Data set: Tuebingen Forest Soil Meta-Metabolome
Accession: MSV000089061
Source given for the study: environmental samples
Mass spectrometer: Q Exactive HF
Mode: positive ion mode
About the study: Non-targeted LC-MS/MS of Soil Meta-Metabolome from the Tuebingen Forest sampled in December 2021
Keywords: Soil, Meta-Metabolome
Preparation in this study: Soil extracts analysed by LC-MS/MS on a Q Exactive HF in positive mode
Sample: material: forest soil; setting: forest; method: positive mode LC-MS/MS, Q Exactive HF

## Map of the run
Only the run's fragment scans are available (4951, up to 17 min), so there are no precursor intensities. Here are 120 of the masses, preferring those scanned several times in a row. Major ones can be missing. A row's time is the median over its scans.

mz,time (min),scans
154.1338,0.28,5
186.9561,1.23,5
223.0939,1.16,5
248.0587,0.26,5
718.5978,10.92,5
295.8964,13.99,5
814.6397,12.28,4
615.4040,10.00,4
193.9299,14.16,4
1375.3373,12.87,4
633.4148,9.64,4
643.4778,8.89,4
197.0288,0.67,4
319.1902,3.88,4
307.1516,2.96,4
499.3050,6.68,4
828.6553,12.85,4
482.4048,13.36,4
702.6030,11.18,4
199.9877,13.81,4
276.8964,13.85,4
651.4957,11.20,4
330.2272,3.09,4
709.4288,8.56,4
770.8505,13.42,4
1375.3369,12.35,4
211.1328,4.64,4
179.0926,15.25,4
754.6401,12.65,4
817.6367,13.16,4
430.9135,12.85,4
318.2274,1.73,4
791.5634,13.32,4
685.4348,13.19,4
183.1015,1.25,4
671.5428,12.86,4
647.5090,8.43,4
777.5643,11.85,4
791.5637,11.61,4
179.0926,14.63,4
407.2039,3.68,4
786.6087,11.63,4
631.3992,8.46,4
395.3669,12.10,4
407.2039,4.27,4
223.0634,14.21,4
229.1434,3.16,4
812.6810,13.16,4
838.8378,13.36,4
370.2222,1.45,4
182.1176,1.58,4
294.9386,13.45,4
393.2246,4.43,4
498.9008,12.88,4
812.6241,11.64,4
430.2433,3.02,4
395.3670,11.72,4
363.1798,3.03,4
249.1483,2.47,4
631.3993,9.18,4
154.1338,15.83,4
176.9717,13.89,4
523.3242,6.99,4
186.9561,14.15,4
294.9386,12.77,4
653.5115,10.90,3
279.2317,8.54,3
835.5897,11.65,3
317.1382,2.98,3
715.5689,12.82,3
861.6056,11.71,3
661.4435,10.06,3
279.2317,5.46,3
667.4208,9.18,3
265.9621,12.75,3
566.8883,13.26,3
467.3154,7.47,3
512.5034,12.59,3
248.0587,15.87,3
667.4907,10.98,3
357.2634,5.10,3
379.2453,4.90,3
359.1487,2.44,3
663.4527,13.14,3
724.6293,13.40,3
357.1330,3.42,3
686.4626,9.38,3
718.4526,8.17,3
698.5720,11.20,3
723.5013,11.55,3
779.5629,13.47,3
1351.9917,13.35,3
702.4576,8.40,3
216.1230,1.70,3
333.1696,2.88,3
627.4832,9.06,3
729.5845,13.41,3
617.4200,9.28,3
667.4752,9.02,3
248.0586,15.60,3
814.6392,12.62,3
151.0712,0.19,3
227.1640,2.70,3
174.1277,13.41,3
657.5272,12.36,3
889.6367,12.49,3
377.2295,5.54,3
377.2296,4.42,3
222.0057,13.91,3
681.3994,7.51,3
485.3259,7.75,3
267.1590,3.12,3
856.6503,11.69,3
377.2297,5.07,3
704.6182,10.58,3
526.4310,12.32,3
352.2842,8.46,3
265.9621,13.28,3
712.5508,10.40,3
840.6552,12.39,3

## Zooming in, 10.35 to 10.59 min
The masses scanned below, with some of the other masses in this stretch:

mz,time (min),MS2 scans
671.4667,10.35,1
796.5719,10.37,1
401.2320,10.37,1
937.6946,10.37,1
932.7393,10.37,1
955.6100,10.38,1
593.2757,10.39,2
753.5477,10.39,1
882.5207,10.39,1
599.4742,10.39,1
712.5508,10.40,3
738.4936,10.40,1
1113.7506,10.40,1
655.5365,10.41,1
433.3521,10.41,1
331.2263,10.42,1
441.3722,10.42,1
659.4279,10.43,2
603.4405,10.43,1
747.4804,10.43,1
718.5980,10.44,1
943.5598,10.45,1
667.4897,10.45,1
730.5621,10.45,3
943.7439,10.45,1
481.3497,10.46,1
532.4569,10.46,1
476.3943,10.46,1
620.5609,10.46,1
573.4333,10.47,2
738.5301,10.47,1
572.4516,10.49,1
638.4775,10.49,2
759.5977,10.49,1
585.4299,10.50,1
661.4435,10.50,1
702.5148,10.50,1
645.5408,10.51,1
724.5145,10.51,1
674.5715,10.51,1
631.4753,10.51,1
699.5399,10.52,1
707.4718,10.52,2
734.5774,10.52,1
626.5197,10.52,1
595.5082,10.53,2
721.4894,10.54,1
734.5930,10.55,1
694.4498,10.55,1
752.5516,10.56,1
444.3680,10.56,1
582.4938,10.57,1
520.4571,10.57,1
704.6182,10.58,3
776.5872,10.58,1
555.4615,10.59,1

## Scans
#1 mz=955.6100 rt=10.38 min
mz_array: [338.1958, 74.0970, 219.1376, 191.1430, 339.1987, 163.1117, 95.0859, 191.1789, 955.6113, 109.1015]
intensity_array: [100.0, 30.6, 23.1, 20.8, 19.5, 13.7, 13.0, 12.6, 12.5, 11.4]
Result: By mass alone: 163.1117 C11H15O+, 109.1015 C8H13+, 95.0859 C7H11+.

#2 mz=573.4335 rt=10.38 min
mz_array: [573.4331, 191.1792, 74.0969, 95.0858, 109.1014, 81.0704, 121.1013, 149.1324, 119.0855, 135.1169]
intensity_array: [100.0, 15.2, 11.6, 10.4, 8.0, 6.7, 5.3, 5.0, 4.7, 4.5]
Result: By mass alone: 149.1324 C11H17+, 119.0855 C9H11+, 109.1014 C8H13+, 95.0858 C7H11+, 81.0704 C6H9+, 74.0969 C4H12N+.

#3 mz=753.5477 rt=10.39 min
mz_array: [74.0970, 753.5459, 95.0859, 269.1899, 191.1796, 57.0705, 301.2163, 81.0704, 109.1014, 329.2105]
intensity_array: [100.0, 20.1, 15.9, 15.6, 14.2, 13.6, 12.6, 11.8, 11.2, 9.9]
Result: By mass alone: 109.1014 C8H13+, 95.0859 C7H11+, 81.0704 C6H9+, 74.0970 C4H12N+.

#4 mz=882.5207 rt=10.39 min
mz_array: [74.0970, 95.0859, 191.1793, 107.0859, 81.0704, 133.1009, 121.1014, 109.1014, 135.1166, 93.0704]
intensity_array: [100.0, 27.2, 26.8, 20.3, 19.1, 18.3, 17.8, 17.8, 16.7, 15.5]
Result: Best ion formula, uncertain: C46H76NO15+. Estimated probability 0.64.
Fragment ions:
74.0970 = C4H12N+
81.0704 = C6H9+
93.0704 = C7H9+
95.0859 = C7H11+
107.0859 = C8H11+
109.1014 = C8H13+
191.1793 = C14H23+

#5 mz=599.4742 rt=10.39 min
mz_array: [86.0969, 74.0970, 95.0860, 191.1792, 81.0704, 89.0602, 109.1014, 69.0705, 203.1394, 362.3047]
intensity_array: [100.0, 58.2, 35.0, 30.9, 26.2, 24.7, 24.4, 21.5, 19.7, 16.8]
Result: By mass alone: 109.1014 C8H13+, 95.0860 C7H11+, 89.0602 C4H9O2+, 86.0969 C5H12N+, 81.0704 C6H9+, 74.0970 C4H12N+. Often a marker: 89.0602 (polyethylene glycol unit), 86.0969 (leucine or isoleucine immonium); isomers are possible.

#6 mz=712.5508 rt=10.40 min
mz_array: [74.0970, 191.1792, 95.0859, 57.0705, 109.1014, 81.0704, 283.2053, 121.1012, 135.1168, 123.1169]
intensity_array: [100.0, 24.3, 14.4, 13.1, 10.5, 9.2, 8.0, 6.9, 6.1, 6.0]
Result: Tentative formulas, best first: C44H74NO6+, score 0.77. Assuming C44H74NO6+: peaks explained: 283.2053 C20H27O+, 191.1792 C14H23+, 109.1014 C8H13+, 95.0859 C7H11+, 81.0704 C6H9+, 57.0705 C4H9+.

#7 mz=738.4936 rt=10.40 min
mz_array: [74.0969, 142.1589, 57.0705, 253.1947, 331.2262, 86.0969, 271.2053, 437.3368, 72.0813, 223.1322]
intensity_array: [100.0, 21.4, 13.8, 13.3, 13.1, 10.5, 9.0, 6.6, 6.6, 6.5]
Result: By mass alone: 142.1589 C9H20N+, 86.0969 C5H12N+, 74.0969 C4H12N+, 72.0813 C4H10N+.

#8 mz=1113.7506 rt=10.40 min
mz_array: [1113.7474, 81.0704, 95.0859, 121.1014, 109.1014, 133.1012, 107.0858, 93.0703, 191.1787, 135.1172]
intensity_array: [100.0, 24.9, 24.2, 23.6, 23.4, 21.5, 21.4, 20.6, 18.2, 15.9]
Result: By mass alone: 109.1014 C8H13+, 107.0858 C8H11+, 95.0859 C7H11+, 93.0703 C7H9+, 81.0704 C6H9+.

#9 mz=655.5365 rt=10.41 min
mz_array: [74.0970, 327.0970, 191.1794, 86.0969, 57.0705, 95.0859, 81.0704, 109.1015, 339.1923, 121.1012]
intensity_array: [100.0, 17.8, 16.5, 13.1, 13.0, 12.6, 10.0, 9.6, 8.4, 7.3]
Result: By mass alone: 109.1015 C8H13+, 95.0859 C7H11+, 86.0969 C5H12N+, 81.0704 C6H9+, 74.0970 C4H12N+. Tentative formulas, best first: C36H71N4O6+, score 0.18.

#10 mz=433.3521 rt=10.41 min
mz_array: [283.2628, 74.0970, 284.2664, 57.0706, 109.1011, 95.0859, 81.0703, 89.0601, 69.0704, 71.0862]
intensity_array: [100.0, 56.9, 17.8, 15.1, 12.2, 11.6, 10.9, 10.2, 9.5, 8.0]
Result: Best ion formula, uncertain: C24H49O6+. Estimated probability 0.79.
Candidates for C24H48O6 [M+H]+, with the chance of each:
2-[2-[2-(2-hydroxyethoxy)ethoxy]ethoxy]ethyl hexadecanoate, CCCCCCCCCCCCCCCC(=O)OCCOCCOCCOCCO: 19%
3-(2,3-Dihydroxypropoxy)-2-hydroxypropyl stearate, CCCCCCCCCCCCCCCCCC(=O)OCC(O)COCC(O)CO: 9%
other: 72%
Fragment ions:
57.0706 = C4H9+
69.0704 = C5H9+
71.0862 = C5H11+
81.0703 = C6H9+
95.0859 = C7H11+
109.1011 = C8H13+
283.2628 = C18H35O2+

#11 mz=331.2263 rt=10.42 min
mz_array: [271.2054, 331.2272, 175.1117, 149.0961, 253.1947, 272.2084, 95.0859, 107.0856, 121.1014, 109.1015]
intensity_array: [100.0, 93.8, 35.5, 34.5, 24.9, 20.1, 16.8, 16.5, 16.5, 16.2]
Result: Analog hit: 9-hydroxy-1,4a-dimethyl-7-propan-2-yl-2,3,4,9,10,10a-hexahydrophenanthrene-1-carboxylic acid | CC(C)c1ccc2c(c1)C(O)CC1C(C)(C(=O)O)CCCC21C | [M+H]+ | delta +14.0157 | +CH2. Formula C21H30O3, [M+H]+. Treat the relationship as a lead only.
Fragment ions:
95.0859 = C7H11+
107.0856 = C8H11+
109.1015 = C8H13+
175.1117 = C12H15O+
253.1947 = C19H25+
271.2054 = C19H27O+
331.2272 = C21H31O3+ precursor

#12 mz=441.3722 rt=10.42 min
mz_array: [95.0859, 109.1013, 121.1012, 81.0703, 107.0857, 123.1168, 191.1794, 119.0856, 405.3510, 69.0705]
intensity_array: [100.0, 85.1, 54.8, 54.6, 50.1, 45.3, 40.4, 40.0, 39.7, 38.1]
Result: Composition C30H49O2+; not identified further. Estimated probability 1.00.
Candidates for C30H48O2 [M+H]+, with the chance of each:
allobetulone, CC1(C)CCC23CCC4(C)C(CCC5C6(C)CCC(=O)C(C)(C)C6CCC54C)C2C1OC3: 8%
Betulinaldehyde, C=C(C)C1CCC2(C=O)CCC3(C)C(CCC4C5(C)CCC(O)C(C)(C)C5CCC43C)C12: 4%
CC1(C)CCC23CCC4(C)C(CCC5C6(C)C(=O)CCC(C)(C)C6CCC54C)C2C1OC3: 4%
C=C(C=O)C1CCC2(C)CCC3(C)C(CCC4C5(C)CCC(O)C(C)(C)C5CCC43C)C12: 3%
other: 81%
Fragment ions:
69.0705 = C5H9+
81.0703 = C6H9+
95.0859 = C7H11+
107.0857 = C8H11+
109.1013 = C8H13+
119.0856 = C9H11+
191.1794 = C14H23+
405.3510 = C30H45+

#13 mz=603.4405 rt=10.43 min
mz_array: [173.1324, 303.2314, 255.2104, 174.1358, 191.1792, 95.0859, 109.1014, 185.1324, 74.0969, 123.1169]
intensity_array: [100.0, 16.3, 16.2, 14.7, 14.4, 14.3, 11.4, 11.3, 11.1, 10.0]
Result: By mass alone: 109.1014 C8H13+, 95.0859 C7H11+, 74.0969 C4H12N+.

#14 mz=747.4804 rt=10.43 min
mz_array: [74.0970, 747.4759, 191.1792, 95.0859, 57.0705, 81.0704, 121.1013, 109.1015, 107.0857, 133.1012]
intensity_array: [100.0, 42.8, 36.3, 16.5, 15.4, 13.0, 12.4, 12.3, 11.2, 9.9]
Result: By mass alone: 109.1015 C8H13+, 107.0857 C8H11+, 95.0859 C7H11+, 81.0704 C6H9+, 74.0970 C4H12N+.

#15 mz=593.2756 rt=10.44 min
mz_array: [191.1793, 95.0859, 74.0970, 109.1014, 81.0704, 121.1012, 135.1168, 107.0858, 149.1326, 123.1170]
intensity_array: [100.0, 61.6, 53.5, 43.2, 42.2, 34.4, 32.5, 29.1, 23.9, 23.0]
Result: By mass alone: 149.1326 C11H17+, 109.1014 C8H13+, 107.0858 C8H11+, 95.0859 C7H11+, 81.0704 C6H9+, 74.0970 C4H12N+. Tentative formulas, best first: C22H45N2O16+, score 0.23; C35H37N4O5+, score 0.09.

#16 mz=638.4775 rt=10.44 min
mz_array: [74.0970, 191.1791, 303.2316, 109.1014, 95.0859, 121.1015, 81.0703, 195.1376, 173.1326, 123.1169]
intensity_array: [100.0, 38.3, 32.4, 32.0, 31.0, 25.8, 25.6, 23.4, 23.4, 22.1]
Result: Composition C40H64NO5+; not identified further. Estimated probability 1.00. Likely class: Prenol lipids.
Fragment ions:
81.0703 = C6H9+
95.0859 = C7H11+
109.1014 = C8H13+
191.1791 = C14H23+
195.1376 = C12H19O2+
303.2316 = C20H31O2+

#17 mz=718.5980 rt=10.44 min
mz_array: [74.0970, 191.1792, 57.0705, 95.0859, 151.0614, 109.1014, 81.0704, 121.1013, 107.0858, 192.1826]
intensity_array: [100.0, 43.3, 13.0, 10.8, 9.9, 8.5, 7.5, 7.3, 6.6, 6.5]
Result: Best ion formula, uncertain: C44H80NO6+. Estimated probability 0.59.
Fragment ions:
57.0705 = C4H9+
81.0704 = C6H9+
95.0859 = C7H11+
107.0858 = C8H11+
109.1014 = C8H13+
191.1792 = C14H23+

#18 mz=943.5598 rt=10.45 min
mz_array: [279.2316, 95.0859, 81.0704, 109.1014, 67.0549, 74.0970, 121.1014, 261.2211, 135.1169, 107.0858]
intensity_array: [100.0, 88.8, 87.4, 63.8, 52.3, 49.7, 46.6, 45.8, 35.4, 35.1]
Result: By mass alone: 109.1014 C8H13+, 107.0858 C8H11+, 95.0859 C7H11+, 81.0704 C6H9+.

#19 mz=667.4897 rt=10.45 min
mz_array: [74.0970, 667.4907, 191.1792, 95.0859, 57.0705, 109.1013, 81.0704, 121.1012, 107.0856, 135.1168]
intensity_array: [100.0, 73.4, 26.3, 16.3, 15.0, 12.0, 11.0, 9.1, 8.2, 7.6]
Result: By mass alone: 109.1013 C8H13+, 107.0856 C8H11+, 95.0859 C7H11+, 81.0704 C6H9+, 74.0970 C4H12N+. Tentative formulas, best first: C37H67N2O8+, score 0.29.

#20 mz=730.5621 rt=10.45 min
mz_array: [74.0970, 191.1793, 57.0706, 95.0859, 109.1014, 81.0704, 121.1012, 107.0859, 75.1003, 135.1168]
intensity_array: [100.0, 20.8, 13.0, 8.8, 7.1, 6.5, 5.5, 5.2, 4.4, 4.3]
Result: By mass alone: 109.1014 C8H13+, 107.0859 C8H11+, 95.0859 C7H11+, 81.0704 C6H9+.

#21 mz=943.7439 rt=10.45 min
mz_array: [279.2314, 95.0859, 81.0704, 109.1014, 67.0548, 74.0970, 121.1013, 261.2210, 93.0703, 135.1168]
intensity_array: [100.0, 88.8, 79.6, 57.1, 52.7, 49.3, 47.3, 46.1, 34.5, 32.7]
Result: By mass alone: 109.1014 C8H13+, 95.0859 C7H11+, 93.0703 C7H9+, 81.0704 C6H9+, 74.0970 C4H12N+.

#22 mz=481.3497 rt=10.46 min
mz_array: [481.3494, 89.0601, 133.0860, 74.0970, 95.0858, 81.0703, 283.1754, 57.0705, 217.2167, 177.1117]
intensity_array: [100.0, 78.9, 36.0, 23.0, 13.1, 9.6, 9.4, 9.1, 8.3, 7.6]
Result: By mass alone: 95.0858 C7H11+, 89.0601 C4H9O2+, 81.0703 C6H9+, 74.0970 C4H12N+. Often a marker: 89.0601 (polyethylene glycol unit); isomers are possible.

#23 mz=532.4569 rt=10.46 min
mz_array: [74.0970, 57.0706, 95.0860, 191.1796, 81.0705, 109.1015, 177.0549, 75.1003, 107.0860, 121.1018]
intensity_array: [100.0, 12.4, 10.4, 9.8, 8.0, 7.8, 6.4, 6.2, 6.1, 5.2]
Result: Best ion formula, uncertain: C30H62NO6+. This ion alone may not settle the call. Estimated probability 0.73.
Fragment ions:
57.0706 = C4H9+
74.0970 = C4H12N+
81.0705 = C6H9+
95.0860 = C7H11+
107.0860 = C8H11+
109.1015 = C8H13+
191.1796 = C14H23+

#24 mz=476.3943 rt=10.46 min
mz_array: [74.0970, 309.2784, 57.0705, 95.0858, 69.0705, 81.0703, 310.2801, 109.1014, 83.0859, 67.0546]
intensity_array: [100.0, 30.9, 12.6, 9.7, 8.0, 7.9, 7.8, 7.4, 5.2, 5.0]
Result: Tentative formulas, best first: C26H54NO6+, score 0.61. Assuming C26H54NO6+: peaks explained: 109.1014 C8H13+, 95.0858 C7H11+, 83.0859 C6H11+, 81.0703 C6H9+, 69.0705 C5H9+, 67.0546 C5H7+, 57.0705 C4H9+.

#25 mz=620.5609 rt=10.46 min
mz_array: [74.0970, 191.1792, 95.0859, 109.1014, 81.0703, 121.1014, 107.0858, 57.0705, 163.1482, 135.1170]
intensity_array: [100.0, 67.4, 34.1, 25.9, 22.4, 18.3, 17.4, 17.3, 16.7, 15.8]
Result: Best ion formula, uncertain: C39H74NO4+. Estimated probability 0.79.
Fragment ions:
57.0705 = C4H9+
81.0703 = C6H9+
95.0859 = C7H11+
107.0858 = C8H11+
109.1014 = C8H13+
163.1482 = C12H19+
191.1792 = C14H23+

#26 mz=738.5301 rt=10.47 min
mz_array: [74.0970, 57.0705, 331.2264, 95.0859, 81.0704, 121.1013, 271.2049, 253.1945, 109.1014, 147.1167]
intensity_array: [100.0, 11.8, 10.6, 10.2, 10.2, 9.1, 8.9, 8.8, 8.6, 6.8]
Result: Tentative formulas, best first: C45H72NO7+, score 0.58. Assuming C45H72NO7+: assigned product ions: 331.2264 C21H31O3+, 253.1945 C19H25+, 109.1014 C8H13+, 95.0859 C7H11+, 81.0704 C6H9+, 74.0970 C4H12N+, 57.0705 C4H9+.

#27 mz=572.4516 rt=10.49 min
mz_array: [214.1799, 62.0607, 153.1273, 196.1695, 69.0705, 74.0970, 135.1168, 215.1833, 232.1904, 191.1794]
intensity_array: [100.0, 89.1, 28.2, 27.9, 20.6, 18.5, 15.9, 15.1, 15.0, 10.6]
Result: Best ion formula, uncertain: C32H62NO7+. This ion alone may not settle the call. Estimated probability 0.80.
Fragment ions:
62.0607 = C2H8NO+
69.0705 = C5H9+
74.0970 = C4H12N+
153.1273 = C10H17O+
191.1794 = C14H23+
196.1695 = C12H22NO+
214.1799 = C12H24NO2+
232.1904 = C12H26NO3+

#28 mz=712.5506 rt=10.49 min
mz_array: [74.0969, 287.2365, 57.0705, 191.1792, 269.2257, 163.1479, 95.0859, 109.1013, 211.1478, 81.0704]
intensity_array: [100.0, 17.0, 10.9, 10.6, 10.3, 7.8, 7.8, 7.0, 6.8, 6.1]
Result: Tentative formulas, best first: C44H74NO6+, score 0.82. Assuming C44H74NO6+: fragment formulas: 287.2365 C20H31O+, 211.1478 C16H19+, 191.1792 C14H23+, 163.1479 C12H19+, 109.1013 C8H13+, 95.0859 C7H11+, 81.0704 C6H9+, 57.0705 C4H9+.

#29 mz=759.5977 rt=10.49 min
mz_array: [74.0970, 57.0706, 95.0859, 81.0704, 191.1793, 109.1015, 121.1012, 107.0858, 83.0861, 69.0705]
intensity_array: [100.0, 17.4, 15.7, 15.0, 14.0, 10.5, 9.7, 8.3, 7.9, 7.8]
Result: By mass alone: 109.1015 C8H13+, 107.0858 C8H11+, 95.0859 C7H11+, 83.0861 C6H11+, 81.0704 C6H9+.

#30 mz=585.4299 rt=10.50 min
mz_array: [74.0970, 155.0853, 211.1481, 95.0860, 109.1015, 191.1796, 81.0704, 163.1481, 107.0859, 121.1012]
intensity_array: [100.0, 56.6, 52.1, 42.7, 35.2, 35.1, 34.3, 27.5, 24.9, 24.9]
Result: By mass alone: 163.1481 C12H19+, 155.0853 C12H11+, 109.1015 C8H13+, 107.0859 C8H11+, 95.0860 C7H11+, 81.0704 C6H9+, 74.0970 C4H12N+.

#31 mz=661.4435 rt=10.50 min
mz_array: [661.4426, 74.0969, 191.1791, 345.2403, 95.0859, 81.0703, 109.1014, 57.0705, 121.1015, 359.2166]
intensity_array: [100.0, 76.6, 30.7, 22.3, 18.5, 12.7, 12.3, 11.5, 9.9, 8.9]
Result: C40H62NaO6+; most likely C40H62O6 as [M+Na]+. No structure assigned. This ion alone may not settle the call. Estimated probability 0.83.
Fragment ions:
57.0705 = C4H9+
81.0703 = C6H9+
95.0859 = C7H11+
109.1014 = C8H13+
191.1791 = C14H23+
345.2403 = C20H34NaO3+
661.4426 = C40H62NaO6+ precursor

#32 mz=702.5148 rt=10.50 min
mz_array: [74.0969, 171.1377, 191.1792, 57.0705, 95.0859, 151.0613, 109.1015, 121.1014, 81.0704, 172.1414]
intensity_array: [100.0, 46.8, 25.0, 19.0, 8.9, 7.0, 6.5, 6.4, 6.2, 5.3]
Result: By mass alone: 171.1377 C10H19O2+, 151.0613 C6H7N4O+, 109.1015 C8H13+, 95.0859 C7H11+, 81.0704 C6H9+, 74.0969 C4H12N+.

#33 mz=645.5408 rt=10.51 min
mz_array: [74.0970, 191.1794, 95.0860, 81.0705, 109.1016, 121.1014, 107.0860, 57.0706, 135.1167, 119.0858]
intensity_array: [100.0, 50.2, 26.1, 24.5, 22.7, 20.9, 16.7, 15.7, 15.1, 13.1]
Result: By mass alone: 119.0858 C9H11+, 109.1016 C8H13+, 107.0860 C8H11+, 95.0860 C7H11+.

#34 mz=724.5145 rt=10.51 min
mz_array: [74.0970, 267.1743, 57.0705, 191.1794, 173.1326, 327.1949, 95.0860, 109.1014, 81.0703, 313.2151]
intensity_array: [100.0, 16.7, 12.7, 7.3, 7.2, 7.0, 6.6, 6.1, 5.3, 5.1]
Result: Tentative formulas, best first: C44H70NO7+, score 0.67. The first would be C44H69NO7 as [M+H]+. Assuming C44H70NO7+: assigned product ions: 327.1949 C21H27O3+, 267.1743 C19H23O+, 191.1794 C14H23+, 109.1014 C8H13+, 95.0860 C7H11+, 81.0703 C6H9+, 74.0970 C4H12N+, 57.0705 C4H9+.

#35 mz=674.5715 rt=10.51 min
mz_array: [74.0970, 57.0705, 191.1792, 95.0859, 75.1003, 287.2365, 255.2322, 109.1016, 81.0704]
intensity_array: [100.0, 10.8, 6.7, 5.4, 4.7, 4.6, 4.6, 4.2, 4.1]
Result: Tentative formulas, best first: C42H76NO5+, score 0.82. Assuming C42H76NO5+: fragments: 287.2365 C20H31O+, 255.2322 C16H31O2+, 191.1792 C14H23+, 109.1016 C8H13+, 95.0859 C7H11+, 81.0704 C6H9+, 57.0705 C4H9+.

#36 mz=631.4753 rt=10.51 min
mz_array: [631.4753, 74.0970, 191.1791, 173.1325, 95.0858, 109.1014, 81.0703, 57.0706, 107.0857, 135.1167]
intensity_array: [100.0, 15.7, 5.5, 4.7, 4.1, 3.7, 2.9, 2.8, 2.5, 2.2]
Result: C33H68NaO9+; most likely C33H68O9 as [M+Na]+. No structure assigned. This ion alone may not settle the call. Estimated probability 0.91.
Fragment ions:
57.0706 = C4H9+
81.0703 = C6H9+
95.0858 = C7H11+
107.0857 = C8H11+
109.1014 = C8H13+
191.1791 = C14H23+
631.4753 = C33H68NaO9+ precursor

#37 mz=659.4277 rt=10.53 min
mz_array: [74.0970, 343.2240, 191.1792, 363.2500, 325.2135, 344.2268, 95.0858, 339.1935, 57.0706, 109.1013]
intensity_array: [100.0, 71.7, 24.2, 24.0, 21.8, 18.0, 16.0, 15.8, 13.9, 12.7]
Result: By mass alone: 109.1013 C8H13+, 95.0858 C7H11+, 74.0970 C4H12N+.

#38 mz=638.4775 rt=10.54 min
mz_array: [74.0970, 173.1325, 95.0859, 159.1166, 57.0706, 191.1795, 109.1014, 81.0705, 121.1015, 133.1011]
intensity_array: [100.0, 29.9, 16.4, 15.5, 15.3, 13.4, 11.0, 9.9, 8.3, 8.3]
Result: Composition C40H64NO5+; not identified further. Estimated probability 1.00.
Fragment ions:
57.0706 = C4H9+
81.0705 = C6H9+
95.0859 = C7H11+
109.1014 = C8H13+
191.1795 = C14H23+

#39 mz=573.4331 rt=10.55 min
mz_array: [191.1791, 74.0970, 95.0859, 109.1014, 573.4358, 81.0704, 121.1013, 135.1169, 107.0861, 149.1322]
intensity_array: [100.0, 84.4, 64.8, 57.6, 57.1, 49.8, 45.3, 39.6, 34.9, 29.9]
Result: C30H62NaO8+; most likely C30H62O8 as [M+Na]+. No structure assigned. This ion alone may not settle the call. Estimated probability 0.74.
Fragment ions:
81.0704 = C6H9+
95.0859 = C7H11+
107.0861 = C8H11+
109.1014 = C8H13+
149.1322 = C11H17+
191.1791 = C14H23+
573.4358 = C30H62NaO8+ precursor

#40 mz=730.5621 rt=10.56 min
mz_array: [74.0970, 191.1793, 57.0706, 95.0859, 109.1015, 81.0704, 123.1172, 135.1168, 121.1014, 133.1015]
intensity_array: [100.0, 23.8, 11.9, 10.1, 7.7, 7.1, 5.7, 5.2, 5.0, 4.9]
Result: By mass alone: 109.1015 C8H13+, 95.0859 C7H11+, 81.0704 C6H9+.

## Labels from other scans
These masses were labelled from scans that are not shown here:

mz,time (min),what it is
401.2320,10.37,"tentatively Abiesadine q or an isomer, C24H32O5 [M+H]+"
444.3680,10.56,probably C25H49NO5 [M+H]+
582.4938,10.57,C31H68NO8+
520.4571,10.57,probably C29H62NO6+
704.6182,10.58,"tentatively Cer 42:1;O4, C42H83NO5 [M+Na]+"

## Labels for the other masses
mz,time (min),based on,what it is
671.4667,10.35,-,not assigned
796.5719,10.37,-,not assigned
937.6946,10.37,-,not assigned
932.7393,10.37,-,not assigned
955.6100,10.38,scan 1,not assigned
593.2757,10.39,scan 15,not assigned
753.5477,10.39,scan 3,not assigned
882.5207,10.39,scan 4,tentatively C46H76NO15+
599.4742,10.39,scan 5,not assigned
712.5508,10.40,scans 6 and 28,not assigned
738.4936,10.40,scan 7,not assigned
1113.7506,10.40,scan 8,not assigned
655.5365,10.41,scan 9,not assigned
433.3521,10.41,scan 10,tentatively C24H49O6+
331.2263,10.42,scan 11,probably C21H30O3 [M+H]+
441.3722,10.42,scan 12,C30H49O2+
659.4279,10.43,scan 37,not assigned
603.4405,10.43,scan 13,not assigned
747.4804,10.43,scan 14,not assigned
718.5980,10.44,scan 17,tentatively C44H80NO6+
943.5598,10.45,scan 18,not assigned
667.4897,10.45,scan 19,not assigned
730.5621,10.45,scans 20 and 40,not assigned
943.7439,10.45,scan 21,not assigned
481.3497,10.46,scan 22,not assigned
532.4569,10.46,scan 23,tentatively C30H62NO6+
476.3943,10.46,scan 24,not assigned
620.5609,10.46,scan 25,tentatively C39H74NO4+
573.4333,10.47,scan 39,probably C30H62O8 [M+Na]+
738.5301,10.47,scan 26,not assigned
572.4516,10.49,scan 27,tentatively C32H62NO7+
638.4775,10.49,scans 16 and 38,C40H64NO5+
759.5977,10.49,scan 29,not assigned
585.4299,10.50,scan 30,not assigned
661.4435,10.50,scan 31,probably C40H62O6 [M+Na]+
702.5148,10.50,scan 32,not assigned
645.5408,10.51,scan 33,not assigned
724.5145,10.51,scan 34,not assigned
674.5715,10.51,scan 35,not assigned
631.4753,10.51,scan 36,probably C33H68O9 [M+Na]+
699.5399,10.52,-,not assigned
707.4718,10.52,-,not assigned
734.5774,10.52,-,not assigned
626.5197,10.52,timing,probably [M+NH4]+ of the molecule that gives 631.4753 (C33H68O9)
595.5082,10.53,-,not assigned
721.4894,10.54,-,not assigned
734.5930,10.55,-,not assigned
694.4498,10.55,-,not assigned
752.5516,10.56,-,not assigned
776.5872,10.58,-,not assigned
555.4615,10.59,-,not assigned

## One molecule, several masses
- At 10.51 min, 2 masses probably come from one molecule, C33H68O9: 631.4753 [M+Na]+ and 626.5197 [M+NH4]+.